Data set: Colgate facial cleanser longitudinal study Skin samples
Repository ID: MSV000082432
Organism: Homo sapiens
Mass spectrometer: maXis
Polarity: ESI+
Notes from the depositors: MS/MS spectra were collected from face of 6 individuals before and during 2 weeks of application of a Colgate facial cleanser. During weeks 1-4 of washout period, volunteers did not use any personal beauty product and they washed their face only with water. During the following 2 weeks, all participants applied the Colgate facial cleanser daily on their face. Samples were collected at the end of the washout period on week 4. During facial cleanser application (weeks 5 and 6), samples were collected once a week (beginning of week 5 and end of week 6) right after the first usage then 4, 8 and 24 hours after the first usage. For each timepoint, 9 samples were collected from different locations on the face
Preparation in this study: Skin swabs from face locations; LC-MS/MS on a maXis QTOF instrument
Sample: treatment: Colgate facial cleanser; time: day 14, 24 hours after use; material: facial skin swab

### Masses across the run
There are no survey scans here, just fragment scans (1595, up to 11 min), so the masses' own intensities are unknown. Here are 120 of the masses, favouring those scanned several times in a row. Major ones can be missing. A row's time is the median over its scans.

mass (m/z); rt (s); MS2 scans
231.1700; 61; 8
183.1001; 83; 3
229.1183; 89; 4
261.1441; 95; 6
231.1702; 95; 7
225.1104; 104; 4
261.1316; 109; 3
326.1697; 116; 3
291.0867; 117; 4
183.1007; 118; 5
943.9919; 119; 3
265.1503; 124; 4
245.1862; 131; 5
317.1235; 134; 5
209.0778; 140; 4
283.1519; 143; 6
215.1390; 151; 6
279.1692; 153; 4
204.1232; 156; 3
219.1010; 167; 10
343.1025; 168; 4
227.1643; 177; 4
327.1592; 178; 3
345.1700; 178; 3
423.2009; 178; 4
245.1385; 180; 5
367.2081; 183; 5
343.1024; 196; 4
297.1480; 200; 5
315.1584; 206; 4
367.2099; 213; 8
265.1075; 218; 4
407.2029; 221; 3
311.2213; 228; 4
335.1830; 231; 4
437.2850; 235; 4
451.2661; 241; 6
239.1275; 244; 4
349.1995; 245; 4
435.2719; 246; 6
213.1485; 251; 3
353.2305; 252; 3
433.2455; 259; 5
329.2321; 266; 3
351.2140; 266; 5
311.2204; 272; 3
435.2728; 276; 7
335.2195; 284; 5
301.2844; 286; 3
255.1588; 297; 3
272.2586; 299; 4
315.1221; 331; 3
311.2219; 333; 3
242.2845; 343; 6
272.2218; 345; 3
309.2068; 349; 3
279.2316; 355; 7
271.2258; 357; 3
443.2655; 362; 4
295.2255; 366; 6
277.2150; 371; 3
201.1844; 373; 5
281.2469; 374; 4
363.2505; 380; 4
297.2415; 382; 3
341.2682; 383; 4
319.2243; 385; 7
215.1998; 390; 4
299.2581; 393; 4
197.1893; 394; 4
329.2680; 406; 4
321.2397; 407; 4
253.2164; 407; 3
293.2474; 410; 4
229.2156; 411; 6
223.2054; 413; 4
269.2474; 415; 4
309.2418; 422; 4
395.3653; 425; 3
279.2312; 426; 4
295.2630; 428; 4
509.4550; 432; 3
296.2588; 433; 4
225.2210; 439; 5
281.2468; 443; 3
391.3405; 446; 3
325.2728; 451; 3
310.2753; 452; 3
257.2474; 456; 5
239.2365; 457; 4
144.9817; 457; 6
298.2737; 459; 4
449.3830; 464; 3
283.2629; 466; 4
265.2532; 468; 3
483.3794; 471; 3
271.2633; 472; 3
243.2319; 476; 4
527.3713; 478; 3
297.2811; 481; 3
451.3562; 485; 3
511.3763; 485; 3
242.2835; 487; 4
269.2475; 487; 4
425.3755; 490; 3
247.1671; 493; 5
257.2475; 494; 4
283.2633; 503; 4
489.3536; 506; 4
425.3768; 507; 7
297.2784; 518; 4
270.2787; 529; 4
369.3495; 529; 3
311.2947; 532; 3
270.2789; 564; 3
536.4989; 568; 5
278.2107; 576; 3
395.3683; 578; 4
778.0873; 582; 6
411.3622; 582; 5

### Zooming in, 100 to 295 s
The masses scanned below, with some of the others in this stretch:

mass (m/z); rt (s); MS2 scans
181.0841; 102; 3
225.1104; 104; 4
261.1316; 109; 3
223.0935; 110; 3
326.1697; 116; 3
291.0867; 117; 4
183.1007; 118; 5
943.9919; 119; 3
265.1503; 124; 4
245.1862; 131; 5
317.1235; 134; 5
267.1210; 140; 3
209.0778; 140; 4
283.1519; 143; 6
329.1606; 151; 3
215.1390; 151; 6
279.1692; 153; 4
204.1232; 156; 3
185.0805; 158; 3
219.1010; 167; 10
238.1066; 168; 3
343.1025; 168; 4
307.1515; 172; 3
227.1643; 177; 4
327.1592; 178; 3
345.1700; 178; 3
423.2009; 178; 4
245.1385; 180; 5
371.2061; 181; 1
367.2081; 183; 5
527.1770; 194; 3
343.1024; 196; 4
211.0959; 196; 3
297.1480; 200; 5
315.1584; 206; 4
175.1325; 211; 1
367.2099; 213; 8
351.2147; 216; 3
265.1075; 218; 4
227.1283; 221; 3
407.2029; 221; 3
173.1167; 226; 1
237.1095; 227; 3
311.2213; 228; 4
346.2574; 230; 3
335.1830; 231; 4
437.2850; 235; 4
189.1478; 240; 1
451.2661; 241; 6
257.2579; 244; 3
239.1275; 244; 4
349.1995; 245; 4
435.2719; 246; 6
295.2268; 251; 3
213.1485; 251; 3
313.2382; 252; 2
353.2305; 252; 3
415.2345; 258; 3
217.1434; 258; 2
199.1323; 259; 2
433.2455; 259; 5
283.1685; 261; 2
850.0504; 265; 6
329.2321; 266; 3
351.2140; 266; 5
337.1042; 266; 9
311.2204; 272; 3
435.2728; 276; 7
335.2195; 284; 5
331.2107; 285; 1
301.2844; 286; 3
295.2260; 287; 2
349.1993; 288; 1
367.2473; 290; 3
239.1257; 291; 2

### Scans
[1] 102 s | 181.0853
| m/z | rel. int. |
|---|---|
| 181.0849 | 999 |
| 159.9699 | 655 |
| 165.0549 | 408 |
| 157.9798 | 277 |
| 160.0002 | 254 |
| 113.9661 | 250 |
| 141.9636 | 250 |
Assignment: Tentative composition C10H13O3+.

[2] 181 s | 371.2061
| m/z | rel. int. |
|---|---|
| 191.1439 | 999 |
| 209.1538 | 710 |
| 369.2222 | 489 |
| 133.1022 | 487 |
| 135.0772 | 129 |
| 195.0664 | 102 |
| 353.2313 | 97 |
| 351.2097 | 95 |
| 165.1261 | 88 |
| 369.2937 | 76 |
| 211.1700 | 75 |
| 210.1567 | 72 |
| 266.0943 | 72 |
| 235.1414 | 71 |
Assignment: The ion is C19H31O7+.
Peak formulas, by exact mass: m/z 211.1700 C13H23O2+; m/z 209.1538 C13H21O2+; m/z 195.0664 C10H11O4+; m/z 191.1439 C13H19O+; m/z 165.1261 C11H17O+; m/z 133.1022 C10H13+

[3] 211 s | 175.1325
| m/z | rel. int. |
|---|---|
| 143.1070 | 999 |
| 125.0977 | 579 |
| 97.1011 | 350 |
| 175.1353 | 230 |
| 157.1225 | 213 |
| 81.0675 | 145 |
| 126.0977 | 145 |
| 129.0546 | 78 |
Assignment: Ion C9H19O3+, likely [M+H]+ of C9H18O3; structure open.
Peak formulas, by exact mass: m/z 157.1225 C9H17O2+ (loss of H2O); m/z 143.1070 C8H15O2+ (loss of CH4O); m/z 97.1011 C7H13+ (loss of C2H6O3)

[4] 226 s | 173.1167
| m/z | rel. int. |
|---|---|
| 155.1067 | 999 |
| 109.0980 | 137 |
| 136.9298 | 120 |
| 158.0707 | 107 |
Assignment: Ion C9H17O3+, likely [M+H]+ of C9H16O3; structure open.
Candidates for C9H16O3 [M+H]+, with the chance of each: FA 9:1+1O, O=CCCCCCCCC(=O)O 0.14; 3-(3-hydroxypentan-3-yl)oxolan-2-one, CCC(O)(CC)C1CCOC1=O 0.07; 8-oxo-nonanoic acid, CC(=O)CCCCCCC(=O)O 0.03; other 0.76
Peak formulas, by exact mass: m/z 155.1067 C9H15O2+ (loss of H2O)

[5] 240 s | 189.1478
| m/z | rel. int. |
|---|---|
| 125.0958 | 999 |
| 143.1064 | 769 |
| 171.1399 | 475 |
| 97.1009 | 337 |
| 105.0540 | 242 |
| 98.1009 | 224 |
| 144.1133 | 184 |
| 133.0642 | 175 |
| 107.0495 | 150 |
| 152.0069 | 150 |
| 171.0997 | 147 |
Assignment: Ion C10H21O3+, likely [M+H]+ of C10H20O3; structure open.
Candidates for C10H20O3 [M+H]+, with the chance of each: ethyl 8-hydroxyoctanoate, CCOC(=O)CCCCCCCO 0.44; r-ethyl-3-hydroxyoctanoate, CCCCCC(O)CC(=O)OCC 0.03; other 0.53
Peak formulas, by exact mass: m/z 143.1064 C8H15O2+ (loss of C2H6O); m/z 125.0958 C8H13O+; m/z 105.0540 C4H9O3+ (loss of C6H12); m/z 97.1009 C7H13+ (loss of C3H8O3)

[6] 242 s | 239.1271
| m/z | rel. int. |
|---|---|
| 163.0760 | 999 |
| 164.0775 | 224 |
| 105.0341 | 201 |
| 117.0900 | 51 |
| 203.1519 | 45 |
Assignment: Ion C13H19O4+, likely [M+H]+ of C13H18O4; structure open.
Peak formulas, by exact mass: m/z 163.0760 C10H11O2+ (loss of C3H8O2); m/z 117.0900 C6H13O2+; m/z 105.0341 C7H5O+

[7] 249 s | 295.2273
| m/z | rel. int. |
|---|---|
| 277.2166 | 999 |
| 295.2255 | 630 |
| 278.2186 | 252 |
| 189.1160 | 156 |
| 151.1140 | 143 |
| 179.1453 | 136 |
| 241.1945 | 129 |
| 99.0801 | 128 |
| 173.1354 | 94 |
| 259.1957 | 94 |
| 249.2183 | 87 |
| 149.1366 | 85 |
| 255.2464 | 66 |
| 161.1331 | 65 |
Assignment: The ion is C18H31O3+.
Peak formulas, by exact mass: m/z 295.2255 C18H31O3+ precursor; m/z 277.2166 C18H29O2+ (loss of H2O); m/z 241.1945 C18H25+ (loss of 3 H2O); m/z 161.1331 C12H17+; m/z 99.0801 C6H11O+

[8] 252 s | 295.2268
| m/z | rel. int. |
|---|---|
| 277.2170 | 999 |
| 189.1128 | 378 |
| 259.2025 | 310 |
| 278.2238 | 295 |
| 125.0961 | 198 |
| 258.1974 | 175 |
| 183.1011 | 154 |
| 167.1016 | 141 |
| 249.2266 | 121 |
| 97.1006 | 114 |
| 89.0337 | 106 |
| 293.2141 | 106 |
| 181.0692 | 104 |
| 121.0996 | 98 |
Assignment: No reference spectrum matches. Formula: undetermined. Mass differences fit H2O to 277.2170. Low-mass fragments fit 97.1006 C7H13+.

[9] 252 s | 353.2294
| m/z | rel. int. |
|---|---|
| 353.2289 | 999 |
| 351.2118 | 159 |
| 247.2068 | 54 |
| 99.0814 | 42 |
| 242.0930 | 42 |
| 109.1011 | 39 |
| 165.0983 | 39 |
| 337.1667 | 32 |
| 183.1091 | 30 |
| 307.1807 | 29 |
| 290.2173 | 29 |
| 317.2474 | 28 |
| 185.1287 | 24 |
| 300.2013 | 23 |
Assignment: Tentative composition C20H33O5+. A better scan would help confirm this.

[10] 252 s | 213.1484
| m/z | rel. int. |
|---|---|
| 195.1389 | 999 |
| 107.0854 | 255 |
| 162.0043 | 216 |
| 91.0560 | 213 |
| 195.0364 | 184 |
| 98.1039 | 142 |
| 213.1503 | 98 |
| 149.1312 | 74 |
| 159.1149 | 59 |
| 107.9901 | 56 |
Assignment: Ion C12H21O3+, likely [M+H]+ of C12H20O3; structure open.
Candidates for C12H20O3 [M+H]+, with the chance of each: 5-heptyl-2-oxooxolane-3-carbaldehyde, CCCCCCCC1CC(C=O)C(=O)O1 0.11; other 0.89
Peak formulas, by exact mass: m/z 213.1503 C12H21O3+ precursor; m/z 195.1389 C12H19O2+ (loss of H2O); m/z 149.1312 C11H17+ (loss of CH2O2 + H2O); m/z 107.0854 C8H11+

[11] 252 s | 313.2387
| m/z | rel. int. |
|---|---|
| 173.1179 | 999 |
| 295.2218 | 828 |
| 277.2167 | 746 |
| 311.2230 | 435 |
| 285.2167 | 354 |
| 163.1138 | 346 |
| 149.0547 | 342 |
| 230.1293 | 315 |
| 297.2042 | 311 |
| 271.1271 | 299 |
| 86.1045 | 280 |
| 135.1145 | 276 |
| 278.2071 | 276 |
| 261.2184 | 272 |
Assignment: The ion is C18H33O4+. A better scan would help confirm this. Some main peaks are unassigned, so the spectrum may be mixed.

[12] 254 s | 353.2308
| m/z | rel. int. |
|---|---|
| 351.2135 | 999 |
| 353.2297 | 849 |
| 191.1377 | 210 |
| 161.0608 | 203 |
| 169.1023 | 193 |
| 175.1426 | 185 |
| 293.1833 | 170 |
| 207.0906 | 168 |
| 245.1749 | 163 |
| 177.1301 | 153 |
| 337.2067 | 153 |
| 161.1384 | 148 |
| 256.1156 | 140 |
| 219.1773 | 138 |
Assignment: Tentative composition C20H33O5+. A better scan would help confirm this.

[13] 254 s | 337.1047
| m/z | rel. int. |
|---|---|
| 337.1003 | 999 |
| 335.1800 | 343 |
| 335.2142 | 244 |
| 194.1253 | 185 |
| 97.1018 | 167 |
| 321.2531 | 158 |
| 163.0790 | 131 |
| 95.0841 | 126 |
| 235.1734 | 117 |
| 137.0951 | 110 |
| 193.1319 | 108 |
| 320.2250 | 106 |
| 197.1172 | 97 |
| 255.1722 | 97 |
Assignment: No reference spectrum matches. Formula: undetermined. Low-mass fragments fit 97.1018 C7H13+.

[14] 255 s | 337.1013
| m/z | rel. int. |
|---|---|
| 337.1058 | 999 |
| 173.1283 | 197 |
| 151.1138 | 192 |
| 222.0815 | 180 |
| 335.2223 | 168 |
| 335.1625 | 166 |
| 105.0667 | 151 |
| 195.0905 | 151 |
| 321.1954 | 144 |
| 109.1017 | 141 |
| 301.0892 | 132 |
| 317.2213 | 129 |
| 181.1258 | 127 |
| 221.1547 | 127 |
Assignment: Tentative composition C18H18NaO5+. Another ion of the same compound would help confirm this.

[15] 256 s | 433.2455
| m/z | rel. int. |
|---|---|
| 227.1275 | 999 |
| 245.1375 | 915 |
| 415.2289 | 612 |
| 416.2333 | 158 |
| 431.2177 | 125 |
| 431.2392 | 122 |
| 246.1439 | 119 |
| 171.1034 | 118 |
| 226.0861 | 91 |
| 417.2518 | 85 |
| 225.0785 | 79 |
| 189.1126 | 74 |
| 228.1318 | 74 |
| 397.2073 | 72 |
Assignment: Tentative composition C21H37O9+.
Peak formulas, by exact mass: m/z 415.2289 C21H35O8+ (loss of H2O); m/z 245.1375 C12H21O5+; m/z 227.1275 C12H19O4+; m/z 189.1126 C9H17O4+

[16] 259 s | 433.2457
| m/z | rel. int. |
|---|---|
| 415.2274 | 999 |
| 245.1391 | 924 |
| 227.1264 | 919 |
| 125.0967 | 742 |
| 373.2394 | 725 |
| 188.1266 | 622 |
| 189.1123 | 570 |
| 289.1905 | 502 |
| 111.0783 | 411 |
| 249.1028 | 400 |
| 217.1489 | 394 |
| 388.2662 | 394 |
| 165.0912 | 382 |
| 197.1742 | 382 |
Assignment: The ion is C21H37O9+. A better scan would help confirm this.

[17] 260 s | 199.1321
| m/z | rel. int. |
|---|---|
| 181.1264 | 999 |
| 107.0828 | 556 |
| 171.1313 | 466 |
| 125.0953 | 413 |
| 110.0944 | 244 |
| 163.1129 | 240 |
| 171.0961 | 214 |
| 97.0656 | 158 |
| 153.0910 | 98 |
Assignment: Tentative composition C11H19O3+. Some main peaks are unassigned, so the spectrum may be mixed.

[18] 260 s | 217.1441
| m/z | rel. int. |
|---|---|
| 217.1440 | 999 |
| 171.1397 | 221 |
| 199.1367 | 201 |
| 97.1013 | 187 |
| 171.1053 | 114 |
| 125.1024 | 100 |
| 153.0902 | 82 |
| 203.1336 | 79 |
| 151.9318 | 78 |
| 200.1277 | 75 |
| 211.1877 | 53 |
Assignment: The ion is C11H21O4+. A better scan would help confirm this.

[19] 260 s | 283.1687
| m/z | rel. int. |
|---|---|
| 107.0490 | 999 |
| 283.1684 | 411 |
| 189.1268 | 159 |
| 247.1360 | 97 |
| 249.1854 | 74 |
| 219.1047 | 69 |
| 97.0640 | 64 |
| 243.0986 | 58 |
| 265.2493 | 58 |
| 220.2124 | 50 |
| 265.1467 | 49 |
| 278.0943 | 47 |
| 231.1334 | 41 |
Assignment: Ion C19H23O2+, likely [M+H]+ of C19H22O2; structure open.
Peak formulas, by exact mass: m/z 283.1684 C19H23O2+ precursor; m/z 189.1268 C13H17O+ (loss of C6H6O); m/z 107.0490 C7H7O+; m/z 97.0640 C6H9O+

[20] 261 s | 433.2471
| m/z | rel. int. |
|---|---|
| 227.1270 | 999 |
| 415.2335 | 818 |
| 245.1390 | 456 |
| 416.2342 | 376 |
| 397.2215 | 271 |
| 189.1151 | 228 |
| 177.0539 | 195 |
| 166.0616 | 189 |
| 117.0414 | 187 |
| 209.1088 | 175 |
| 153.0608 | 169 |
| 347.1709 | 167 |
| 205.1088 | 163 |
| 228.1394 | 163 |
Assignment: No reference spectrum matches. Formula: undetermined.

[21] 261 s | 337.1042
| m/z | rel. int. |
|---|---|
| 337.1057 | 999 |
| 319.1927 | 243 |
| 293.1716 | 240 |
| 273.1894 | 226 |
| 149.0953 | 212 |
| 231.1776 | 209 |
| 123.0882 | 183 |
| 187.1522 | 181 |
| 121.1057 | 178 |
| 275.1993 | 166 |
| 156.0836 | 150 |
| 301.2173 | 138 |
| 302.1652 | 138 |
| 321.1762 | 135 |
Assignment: Tentative composition C18H18NaO5+. Another ion of the same compound would help confirm this. Some main peaks are unassigned, so the spectrum may be mixed.

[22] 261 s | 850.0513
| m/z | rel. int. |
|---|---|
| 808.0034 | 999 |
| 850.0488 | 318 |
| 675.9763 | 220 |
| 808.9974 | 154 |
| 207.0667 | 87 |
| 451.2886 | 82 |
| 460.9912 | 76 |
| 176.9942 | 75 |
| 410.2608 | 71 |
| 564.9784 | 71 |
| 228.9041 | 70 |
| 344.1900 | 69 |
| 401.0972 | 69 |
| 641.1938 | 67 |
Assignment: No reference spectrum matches. Formula: undetermined. Mass differences fit C3H6 to 808.0034.

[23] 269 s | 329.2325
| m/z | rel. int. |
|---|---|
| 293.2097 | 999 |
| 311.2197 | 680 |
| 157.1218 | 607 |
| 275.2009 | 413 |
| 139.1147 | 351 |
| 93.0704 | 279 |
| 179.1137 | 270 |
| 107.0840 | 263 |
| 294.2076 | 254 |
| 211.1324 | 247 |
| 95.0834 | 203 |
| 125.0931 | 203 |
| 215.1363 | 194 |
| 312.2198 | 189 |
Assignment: The ion is C18H33O5+.
Peak formulas, by exact mass: m/z 311.2197 C18H31O4+ (loss of H2O); m/z 293.2097 C18H29O3+ (loss of 2 H2O); m/z 275.2009 C18H27O2+ (loss of 3 H2O); m/z 211.1324 C12H19O3+; m/z 157.1218 C9H17O2+; m/z 93.0704 C7H9+

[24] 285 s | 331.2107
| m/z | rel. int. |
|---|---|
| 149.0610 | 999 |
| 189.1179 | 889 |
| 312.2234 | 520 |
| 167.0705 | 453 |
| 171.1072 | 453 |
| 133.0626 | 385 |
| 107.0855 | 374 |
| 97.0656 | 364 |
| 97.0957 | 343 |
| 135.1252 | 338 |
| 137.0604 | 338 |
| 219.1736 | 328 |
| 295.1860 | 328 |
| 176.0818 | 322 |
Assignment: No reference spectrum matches. Formula: undetermined. Low-mass fragments fit 107.0855 C8H11+, 97.0656 C6H9O+.

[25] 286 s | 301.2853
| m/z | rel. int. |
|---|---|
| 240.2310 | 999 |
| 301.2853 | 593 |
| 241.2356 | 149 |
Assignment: Ion C17H37N2O2+, likely [M+H]+ of C17H36N2O2; structure open. A better scan would help confirm this.
Candidates for C17H36N2O2 [M+H]+, with the chance of each: lauramidopropyl dimethylamine oxide, CCCCCCCCCCCC(=O)NCCC[N+](C)(C)[O-] 0.45; other 0.55
Peak formulas, by exact mass: m/z 301.2853 C17H37N2O2+ precursor; m/z 240.2310 C15H30NO+ (loss of C2H7NO)

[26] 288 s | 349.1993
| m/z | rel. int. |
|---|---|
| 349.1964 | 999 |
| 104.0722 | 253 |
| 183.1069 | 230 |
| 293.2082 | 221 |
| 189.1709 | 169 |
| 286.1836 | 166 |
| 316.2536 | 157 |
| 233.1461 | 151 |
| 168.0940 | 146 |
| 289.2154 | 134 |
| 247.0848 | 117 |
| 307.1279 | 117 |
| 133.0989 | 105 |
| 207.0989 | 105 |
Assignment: Tentative composition C18H30NaO5+. Another ion of the same compound would help confirm this.

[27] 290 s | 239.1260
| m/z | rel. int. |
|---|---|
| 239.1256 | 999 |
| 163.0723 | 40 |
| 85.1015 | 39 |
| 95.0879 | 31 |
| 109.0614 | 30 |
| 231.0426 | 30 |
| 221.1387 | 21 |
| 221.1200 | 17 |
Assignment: Tentative composition C11H20NaO4+. A better scan would help confirm this.
Peak formulas, by exact mass: m/z 239.1256 C11H20NaO4+ precursor; m/z 163.0723 C8H12NaO2+ (loss of C3H8O2); m/z 109.0614 C5H10NaO+; m/z 85.1015 C6H13+

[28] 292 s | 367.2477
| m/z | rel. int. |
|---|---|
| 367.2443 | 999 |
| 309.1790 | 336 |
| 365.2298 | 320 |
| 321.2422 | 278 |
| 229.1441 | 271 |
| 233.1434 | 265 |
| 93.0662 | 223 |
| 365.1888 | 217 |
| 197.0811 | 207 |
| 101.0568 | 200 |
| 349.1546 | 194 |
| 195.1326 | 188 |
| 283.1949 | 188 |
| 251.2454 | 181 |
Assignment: Tentative composition C21H35O5+. A better scan would help confirm this. Some main peaks are unassigned, so the spectrum may be mixed.

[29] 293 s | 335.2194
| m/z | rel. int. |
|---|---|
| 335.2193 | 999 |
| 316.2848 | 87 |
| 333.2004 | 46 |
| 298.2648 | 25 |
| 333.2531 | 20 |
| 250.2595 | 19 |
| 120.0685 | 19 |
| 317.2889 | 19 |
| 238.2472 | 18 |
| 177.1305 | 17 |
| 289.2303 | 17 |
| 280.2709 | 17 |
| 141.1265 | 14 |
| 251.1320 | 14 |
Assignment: Tentative composition C20H31O4+. A better scan would help confirm this.

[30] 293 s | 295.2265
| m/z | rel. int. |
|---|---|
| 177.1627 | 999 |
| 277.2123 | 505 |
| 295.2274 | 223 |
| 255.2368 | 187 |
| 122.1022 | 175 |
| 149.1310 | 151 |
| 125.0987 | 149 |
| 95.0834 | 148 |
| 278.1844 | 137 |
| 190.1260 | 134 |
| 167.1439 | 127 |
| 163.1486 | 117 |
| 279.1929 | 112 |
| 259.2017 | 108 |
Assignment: The ion is C18H31O3+.

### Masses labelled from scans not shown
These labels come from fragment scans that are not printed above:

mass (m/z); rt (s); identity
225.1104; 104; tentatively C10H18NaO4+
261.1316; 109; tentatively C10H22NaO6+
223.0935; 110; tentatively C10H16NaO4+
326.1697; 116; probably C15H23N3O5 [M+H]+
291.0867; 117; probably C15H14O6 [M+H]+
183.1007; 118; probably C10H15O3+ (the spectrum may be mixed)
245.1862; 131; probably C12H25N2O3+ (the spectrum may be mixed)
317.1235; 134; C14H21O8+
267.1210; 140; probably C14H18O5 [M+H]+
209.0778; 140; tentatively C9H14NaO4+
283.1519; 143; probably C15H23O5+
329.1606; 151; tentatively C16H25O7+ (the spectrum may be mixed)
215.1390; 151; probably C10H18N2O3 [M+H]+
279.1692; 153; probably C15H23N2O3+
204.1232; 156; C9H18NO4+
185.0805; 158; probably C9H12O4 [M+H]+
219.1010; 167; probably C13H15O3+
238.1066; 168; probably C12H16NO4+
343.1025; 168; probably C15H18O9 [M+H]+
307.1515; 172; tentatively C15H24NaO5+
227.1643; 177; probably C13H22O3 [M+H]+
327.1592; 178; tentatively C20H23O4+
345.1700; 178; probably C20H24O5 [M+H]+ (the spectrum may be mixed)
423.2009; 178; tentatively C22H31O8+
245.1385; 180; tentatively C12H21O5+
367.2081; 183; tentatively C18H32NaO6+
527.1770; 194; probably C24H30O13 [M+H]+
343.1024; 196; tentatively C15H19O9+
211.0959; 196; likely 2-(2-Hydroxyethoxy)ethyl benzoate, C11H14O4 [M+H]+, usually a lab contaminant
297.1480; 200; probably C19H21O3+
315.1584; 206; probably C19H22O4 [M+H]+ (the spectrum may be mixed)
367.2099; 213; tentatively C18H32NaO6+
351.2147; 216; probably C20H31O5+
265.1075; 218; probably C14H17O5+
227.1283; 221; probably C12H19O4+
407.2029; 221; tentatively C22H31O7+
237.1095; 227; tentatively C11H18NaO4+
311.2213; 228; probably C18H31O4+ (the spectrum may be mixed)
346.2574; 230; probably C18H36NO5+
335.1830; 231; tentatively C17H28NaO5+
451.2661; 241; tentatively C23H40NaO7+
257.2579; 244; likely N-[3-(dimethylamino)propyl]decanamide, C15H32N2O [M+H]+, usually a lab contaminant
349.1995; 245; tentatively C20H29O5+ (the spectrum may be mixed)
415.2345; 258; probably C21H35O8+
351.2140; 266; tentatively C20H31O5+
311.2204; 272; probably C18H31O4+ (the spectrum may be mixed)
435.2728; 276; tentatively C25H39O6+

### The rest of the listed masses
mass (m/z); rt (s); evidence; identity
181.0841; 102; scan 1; tentatively C10H13O3+
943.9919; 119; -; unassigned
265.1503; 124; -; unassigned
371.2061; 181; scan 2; C19H31O7+
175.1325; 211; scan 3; probably C9H18O3 [M+H]+
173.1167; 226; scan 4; probably C9H16O3 [M+H]+
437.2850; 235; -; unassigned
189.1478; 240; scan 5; probably C10H20O3 [M+H]+
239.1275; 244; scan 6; probably C13H18O4 [M+H]+
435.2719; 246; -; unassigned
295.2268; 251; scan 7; C18H31O3+
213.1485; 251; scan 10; probably C12H20O3 [M+H]+
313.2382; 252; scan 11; probably C18H33O4+ (the spectrum may be mixed)
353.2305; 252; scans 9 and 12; tentatively C20H33O5+
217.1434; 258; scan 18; probably C11H21O4+
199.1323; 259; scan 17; tentatively C11H19O3+ (the spectrum may be mixed)
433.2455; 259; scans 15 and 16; tentatively C21H37O9+
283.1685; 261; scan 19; probably C19H22O2 [M+H]+
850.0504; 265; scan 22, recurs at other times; unassigned (perhaps background, or a peak's tail)
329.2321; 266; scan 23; C18H33O5+
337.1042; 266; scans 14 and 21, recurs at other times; tentatively C18H18NaO5+ (perhaps background, or a peak's tail)
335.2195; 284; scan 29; tentatively C20H31O4+
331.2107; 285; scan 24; unassigned
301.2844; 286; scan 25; probably C17H36N2O2 [M+H]+
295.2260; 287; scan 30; probably C18H31O3+
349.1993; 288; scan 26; tentatively C18H30NaO5+
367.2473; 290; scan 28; tentatively C21H35O5+ (the spectrum may be mixed)
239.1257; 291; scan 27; tentatively C11H20NaO4+